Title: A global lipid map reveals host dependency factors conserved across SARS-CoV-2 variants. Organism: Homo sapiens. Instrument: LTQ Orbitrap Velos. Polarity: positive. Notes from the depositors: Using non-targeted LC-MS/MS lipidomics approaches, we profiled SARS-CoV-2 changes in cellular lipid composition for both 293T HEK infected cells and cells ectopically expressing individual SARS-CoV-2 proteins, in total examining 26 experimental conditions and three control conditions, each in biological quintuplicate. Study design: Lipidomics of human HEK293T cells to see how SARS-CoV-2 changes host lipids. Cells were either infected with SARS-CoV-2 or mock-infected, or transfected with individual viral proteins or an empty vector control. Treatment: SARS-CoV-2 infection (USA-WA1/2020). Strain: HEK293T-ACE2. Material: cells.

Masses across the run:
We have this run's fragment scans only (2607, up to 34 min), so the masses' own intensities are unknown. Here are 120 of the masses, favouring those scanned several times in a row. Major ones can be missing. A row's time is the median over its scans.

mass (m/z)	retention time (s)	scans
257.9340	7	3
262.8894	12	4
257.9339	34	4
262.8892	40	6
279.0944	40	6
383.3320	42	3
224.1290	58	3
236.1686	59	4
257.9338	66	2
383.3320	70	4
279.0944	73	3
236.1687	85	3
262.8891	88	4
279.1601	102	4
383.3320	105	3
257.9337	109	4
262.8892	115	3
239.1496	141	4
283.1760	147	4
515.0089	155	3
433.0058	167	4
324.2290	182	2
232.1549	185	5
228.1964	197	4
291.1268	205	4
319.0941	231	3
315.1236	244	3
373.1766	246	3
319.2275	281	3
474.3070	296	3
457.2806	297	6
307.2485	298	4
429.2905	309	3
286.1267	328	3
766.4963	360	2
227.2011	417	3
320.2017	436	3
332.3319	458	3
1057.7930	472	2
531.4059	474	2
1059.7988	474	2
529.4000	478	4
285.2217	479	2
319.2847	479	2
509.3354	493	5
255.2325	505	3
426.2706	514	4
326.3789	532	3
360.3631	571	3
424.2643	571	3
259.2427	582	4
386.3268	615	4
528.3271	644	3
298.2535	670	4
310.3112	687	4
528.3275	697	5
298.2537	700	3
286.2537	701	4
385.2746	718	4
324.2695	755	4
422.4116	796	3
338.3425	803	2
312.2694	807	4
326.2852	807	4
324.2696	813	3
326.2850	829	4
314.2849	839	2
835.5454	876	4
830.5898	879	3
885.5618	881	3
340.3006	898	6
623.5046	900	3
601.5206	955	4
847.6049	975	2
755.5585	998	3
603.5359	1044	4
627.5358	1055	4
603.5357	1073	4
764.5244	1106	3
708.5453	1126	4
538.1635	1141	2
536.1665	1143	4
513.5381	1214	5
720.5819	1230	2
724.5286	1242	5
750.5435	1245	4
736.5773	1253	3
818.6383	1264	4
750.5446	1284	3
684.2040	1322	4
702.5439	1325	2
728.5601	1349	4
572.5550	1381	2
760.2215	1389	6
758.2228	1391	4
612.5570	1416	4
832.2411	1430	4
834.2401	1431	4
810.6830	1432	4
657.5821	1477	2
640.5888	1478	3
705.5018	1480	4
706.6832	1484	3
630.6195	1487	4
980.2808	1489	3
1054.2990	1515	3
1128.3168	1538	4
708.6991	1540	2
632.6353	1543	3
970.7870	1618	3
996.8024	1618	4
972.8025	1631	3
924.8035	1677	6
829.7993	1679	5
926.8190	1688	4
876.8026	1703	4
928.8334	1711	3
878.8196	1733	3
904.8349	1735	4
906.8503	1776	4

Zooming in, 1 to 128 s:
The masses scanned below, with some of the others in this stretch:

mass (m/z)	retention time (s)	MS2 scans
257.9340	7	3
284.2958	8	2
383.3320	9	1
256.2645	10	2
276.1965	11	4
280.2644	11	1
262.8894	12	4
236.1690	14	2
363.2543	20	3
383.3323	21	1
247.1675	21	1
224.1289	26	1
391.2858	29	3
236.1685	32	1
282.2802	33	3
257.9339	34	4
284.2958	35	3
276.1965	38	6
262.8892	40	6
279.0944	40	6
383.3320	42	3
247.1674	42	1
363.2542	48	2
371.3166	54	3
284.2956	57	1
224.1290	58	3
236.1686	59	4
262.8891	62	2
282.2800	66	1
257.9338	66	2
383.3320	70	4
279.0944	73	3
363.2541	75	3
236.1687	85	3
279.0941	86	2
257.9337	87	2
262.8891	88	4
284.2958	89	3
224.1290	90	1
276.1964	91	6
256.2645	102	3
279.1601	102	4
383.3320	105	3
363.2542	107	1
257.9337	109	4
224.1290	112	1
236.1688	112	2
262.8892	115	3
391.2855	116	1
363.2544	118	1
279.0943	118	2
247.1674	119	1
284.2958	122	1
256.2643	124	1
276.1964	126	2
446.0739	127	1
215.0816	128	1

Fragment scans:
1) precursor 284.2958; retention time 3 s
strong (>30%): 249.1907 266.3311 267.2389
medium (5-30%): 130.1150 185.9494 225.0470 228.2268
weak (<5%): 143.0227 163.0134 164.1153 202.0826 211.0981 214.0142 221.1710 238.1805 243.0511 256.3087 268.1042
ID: Best ion formula, uncertain: C18H38NO+. Some main peaks are unassigned, so the spectrum may be mixed.

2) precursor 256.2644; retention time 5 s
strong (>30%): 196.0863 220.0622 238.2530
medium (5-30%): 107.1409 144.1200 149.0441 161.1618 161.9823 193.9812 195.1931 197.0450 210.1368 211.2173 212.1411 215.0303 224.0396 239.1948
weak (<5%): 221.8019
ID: Best ion formula, uncertain: C16H34NO+. Some main peaks are unassigned, so the spectrum may be mixed.

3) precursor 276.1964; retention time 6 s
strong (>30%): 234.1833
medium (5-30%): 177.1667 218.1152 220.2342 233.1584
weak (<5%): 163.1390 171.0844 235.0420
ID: Best ion formula, uncertain: C17H26NO2+.

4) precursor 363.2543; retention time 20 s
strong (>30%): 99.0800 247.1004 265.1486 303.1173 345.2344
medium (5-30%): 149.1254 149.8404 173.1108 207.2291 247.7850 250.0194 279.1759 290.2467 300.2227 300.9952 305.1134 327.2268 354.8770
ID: Best ion formula, uncertain: C22H35O4+. Some main peaks are unassigned, so the spectrum may be mixed.

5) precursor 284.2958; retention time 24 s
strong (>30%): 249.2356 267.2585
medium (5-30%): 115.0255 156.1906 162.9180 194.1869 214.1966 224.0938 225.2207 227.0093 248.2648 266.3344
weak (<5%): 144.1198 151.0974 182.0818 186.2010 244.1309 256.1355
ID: Best ion formula, uncertain: C18H38NO+. Some main peaks are unassigned, so the spectrum may be mixed.

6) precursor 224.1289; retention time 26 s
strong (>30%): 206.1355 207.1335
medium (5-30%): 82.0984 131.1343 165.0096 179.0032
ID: Best ion formula, uncertain: C12H18NO3+. This scan alone may not settle the call. Some main peaks are unassigned, so the spectrum may be mixed.

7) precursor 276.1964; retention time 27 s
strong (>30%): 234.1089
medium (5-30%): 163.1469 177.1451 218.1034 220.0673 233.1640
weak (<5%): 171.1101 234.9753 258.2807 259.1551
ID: Best ion formula, uncertain: C17H26NO2+. Some main peaks are unassigned, so the spectrum may be mixed.

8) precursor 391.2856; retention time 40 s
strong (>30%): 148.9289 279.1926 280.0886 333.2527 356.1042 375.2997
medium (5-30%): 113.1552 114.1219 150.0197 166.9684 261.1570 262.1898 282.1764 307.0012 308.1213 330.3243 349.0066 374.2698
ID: Best ion formula, uncertain: C24H39O4+. This scan alone may not settle the call. Some main peaks are unassigned, so the spectrum may be mixed.

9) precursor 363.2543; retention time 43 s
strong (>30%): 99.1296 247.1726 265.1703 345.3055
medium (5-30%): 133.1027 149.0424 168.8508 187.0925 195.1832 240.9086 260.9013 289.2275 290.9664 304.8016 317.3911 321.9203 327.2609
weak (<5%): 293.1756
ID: Best ion formula, uncertain: C22H35O4+. This scan alone may not settle the call. Some main peaks are unassigned, so the spectrum may be mixed.

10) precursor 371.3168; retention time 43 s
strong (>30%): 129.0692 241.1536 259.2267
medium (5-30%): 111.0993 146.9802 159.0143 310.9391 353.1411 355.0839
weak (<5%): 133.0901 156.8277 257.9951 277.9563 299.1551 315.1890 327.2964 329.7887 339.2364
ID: Best ion formula, uncertain: C22H43O4+.

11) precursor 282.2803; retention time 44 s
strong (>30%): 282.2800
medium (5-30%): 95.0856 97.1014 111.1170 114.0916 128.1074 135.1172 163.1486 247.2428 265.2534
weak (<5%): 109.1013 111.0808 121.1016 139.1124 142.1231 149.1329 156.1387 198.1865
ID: A weak lead: FA 18:1 amide, C18H35NO, [M+H]+.
Peak formulas, by exact mass:
282.2800: precursor
265.2534: C18H33O+ (loss of NH3)
247.2428: C18H31+ (loss of H2O + NH3)
198.1865: C12H24NO+ (loss of C6H12)
156.1387: C9H18NO+
149.1329: C11H17+
142.1231: C8H16NO+
139.1124: C9H15O+
135.1172: C10H15+
128.1074: C7H14NO+
121.1016: C9H13+
114.0916: C6H12NO+
111.1170: C8H15+
111.0808: C7H11O+
109.1013: C8H13+
97.1014: C7H13+
95.0856: C7H11+

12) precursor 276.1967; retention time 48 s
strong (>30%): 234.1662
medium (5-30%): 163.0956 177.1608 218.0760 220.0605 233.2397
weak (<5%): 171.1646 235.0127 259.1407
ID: Composition C17H26NO2+; not identified further. This scan alone may not settle the call. Some main peaks are unassigned, so the spectrum may be mixed.

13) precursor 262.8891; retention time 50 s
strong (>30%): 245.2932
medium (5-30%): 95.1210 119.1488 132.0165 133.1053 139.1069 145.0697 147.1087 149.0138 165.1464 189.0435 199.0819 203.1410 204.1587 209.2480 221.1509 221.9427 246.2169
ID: Likely inorganic or metal-containing ion. This scan alone may not settle the call.

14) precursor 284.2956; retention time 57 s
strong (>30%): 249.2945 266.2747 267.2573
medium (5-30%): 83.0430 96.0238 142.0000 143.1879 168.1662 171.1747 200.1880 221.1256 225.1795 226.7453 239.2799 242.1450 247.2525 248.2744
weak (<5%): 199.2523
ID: Composition C18H38NO+; not identified further. Some main peaks are unassigned, so the spectrum may be mixed.

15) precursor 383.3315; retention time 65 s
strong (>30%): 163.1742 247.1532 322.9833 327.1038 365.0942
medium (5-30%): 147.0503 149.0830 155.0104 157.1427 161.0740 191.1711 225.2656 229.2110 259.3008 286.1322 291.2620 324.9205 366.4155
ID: By mass alone: 149.0830 C7H9N4+. No formula scored well. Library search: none.

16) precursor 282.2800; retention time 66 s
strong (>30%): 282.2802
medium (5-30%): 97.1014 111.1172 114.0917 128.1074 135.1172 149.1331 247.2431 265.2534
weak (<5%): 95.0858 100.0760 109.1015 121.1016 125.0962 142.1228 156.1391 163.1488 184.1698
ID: A weak lead: FA 18:1 amide, C18H35NO, [M+H]+.
Peak formulas, by exact mass:
282.2802: precursor
265.2534: C18H33O+ (loss of NH3)
247.2431: C18H31+ (loss of H2O + NH3)
184.1698: C11H22NO+ (loss of C7H14)
156.1391: C9H18NO+
149.1331: C11H17+
142.1228: C8H16NO+
135.1172: C10H15+
128.1074: C7H14NO+
125.0962: C8H13O+
121.1016: C9H13+
114.0917: C6H12NO+
111.1172: C8H15+
109.1015: C8H13+
100.0760: C5H10NO+
97.1014: C7H13+
95.0858: C7H11+

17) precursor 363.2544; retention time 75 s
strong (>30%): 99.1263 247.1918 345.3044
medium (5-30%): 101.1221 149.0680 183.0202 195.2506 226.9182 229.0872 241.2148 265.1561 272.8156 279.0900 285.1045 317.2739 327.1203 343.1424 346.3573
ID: Best ion formula, uncertain: C22H35O4+. This scan alone may not settle the call. Some main peaks are unassigned, so the spectrum may be mixed.

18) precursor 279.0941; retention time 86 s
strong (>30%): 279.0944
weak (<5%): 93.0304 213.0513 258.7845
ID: Best ion formula, uncertain: C8H15N4O7+.

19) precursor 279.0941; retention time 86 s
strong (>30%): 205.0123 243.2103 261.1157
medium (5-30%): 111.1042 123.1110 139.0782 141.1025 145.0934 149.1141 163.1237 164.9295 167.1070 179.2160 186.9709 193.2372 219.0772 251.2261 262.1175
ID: By mass alone: 141.1025 C7H13N2O+. No formula scored well. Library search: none.

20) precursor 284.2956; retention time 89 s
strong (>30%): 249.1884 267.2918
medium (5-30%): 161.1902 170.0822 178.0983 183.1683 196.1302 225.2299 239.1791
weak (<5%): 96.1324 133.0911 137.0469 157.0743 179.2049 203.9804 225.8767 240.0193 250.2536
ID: Composition C18H38NO+; not identified further.

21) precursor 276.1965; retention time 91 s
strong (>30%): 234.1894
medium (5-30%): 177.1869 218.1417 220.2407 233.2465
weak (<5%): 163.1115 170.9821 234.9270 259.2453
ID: Best ion formula, uncertain: C17H26NO2+. Some main peaks are unassigned, so the spectrum may be mixed.

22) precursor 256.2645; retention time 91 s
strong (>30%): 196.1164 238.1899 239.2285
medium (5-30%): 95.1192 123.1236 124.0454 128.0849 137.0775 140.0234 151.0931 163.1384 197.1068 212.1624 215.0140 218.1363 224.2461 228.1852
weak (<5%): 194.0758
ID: Best ion formula, uncertain: C16H34NO+. This scan alone may not settle the call. Some main peaks are unassigned, so the spectrum may be mixed.

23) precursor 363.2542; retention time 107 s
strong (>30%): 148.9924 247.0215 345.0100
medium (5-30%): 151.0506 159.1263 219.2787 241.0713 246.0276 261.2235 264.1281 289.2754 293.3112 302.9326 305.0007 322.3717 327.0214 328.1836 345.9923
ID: Composition C22H35O4+; not identified further. This scan alone may not settle the call. Some main peaks are unassigned, so the spectrum may be mixed.

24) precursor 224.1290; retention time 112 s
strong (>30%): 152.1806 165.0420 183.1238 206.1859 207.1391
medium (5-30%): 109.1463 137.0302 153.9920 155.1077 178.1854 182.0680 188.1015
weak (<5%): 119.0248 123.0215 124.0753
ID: Best ion formula, uncertain: C12H18NO3+. This scan alone may not settle the call. Some main peaks are unassigned, so the spectrum may be mixed.

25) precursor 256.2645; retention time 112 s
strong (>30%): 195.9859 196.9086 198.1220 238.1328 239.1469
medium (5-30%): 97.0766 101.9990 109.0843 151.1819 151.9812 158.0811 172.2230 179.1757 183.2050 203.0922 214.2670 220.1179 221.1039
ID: Best ion formula, uncertain: C16H34NO+. This scan alone may not settle the call. Some main peaks are unassigned, so the spectrum may be mixed.

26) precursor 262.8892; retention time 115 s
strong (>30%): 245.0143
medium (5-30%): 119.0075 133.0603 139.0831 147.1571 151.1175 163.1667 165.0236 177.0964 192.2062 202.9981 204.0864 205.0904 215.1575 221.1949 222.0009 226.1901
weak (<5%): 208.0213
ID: Likely inorganic or metal-containing ion. This scan alone may not settle the call.

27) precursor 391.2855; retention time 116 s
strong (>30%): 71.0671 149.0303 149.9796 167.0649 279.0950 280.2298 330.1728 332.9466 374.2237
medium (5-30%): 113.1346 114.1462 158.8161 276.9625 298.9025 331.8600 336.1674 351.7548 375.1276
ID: Best ion formula, uncertain: C24H39O4+. This scan alone may not settle the call. Some main peaks are unassigned, so the spectrum may be mixed.

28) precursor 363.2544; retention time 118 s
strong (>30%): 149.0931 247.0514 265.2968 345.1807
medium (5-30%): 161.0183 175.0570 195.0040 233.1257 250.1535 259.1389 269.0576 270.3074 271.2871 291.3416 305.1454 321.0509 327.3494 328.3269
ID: Best ion formula, uncertain: C22H35O4+. This scan alone may not settle the call. Some main peaks are unassigned, so the spectrum may be mixed.

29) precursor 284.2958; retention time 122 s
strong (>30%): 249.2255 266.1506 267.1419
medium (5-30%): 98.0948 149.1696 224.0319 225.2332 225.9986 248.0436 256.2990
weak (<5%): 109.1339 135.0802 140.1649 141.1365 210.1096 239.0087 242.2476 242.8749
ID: Best ion formula, uncertain: C18H38NO+. Some main peaks are unassigned, so the spectrum may be mixed.

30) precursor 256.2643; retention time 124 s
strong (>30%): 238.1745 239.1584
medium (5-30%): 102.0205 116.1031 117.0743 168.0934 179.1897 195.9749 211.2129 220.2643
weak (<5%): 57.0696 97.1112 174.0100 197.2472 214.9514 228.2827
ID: Best ion formula, uncertain: C16H34NO+. This scan alone may not settle the call. Some main peaks are unassigned, so the spectrum may be mixed.

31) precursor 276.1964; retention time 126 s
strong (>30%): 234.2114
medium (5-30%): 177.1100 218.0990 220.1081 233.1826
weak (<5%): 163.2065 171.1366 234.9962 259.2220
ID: Best ion formula, uncertain: C17H26NO2+. Some main peaks are unassigned, so the spectrum may be mixed.

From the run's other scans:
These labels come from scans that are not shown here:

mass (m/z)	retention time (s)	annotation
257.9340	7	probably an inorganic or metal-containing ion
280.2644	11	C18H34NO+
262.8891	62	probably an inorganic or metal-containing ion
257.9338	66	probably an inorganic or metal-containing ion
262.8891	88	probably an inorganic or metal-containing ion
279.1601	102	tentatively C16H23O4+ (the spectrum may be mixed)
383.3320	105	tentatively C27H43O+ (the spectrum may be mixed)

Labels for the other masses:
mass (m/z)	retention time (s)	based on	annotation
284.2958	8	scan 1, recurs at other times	tentatively C18H38NO+ (the spectrum may be mixed) (perhaps background, or a peak's tail)
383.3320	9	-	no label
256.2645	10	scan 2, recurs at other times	tentatively C16H34NO+ (the spectrum may be mixed) (perhaps background, or a peak's tail)
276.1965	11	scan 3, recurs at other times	tentatively C17H26NO2+ (perhaps background, or a peak's tail)
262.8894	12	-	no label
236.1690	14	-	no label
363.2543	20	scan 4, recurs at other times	tentatively C22H35O4+ (the spectrum may be mixed) (perhaps background, or a peak's tail)
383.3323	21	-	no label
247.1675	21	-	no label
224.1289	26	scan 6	tentatively C12H18NO3+ (the spectrum may be mixed)
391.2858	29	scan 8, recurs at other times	tentatively C24H39O4+ (the spectrum may be mixed) (perhaps background, or a peak's tail)
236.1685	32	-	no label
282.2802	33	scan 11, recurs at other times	tentatively FA 18:1 amide, C18H35NO [M+H]+, usually a lab contaminant (perhaps background, or a peak's tail)
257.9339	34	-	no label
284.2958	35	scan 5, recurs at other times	tentatively C18H38NO+ (the spectrum may be mixed) (perhaps background, or a peak's tail)
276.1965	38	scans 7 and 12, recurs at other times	tentatively C17H26NO2+ (the spectrum may be mixed) (perhaps background, or a peak's tail)
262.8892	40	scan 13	probably an inorganic or metal-containing ion
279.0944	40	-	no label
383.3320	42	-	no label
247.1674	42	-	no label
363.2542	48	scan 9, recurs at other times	tentatively C22H35O4+ (the spectrum may be mixed) (perhaps background, or a peak's tail)
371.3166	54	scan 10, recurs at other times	tentatively C22H43O4+ (perhaps background, or a peak's tail)
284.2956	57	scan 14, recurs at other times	probably C18H38NO+ (the spectrum may be mixed) (perhaps background, or a peak's tail)
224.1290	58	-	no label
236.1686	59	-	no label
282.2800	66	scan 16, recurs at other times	tentatively FA 18:1 amide, C18H35NO [M+H]+, usually a lab contaminant (perhaps background, or a peak's tail)
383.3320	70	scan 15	no label
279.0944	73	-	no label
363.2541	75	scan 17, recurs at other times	tentatively C22H35O4+ (the spectrum may be mixed) (perhaps background, or a peak's tail)
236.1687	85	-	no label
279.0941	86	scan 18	tentatively C8H15N4O7+
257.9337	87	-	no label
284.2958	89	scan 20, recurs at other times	probably C18H38NO+ (perhaps background, or a peak's tail)
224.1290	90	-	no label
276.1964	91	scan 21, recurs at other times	tentatively C17H26NO2+ (the spectrum may be mixed) (perhaps background, or a peak's tail)
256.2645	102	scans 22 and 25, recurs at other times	tentatively C16H34NO+ (the spectrum may be mixed) (perhaps background, or a peak's tail)
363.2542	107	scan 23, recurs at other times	probably C22H35O4+ (the spectrum may be mixed) (perhaps background, or a peak's tail)
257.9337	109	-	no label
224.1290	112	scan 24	tentatively C12H18NO3+ (the spectrum may be mixed)
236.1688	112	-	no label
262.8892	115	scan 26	probably an inorganic or metal-containing ion
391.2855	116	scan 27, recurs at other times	tentatively C24H39O4+ (the spectrum may be mixed) (perhaps background, or a peak's tail)
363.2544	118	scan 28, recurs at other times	tentatively C22H35O4+ (the spectrum may be mixed) (perhaps background, or a peak's tail)
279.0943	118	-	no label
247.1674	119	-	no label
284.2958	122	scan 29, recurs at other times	tentatively C18H38NO+ (the spectrum may be mixed) (perhaps background, or a peak's tail)
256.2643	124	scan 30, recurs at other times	tentatively C16H34NO+ (the spectrum may be mixed) (perhaps background, or a peak's tail)
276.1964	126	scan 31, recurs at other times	tentatively C17H26NO2+ (the spectrum may be mixed) (perhaps background, or a peak's tail)
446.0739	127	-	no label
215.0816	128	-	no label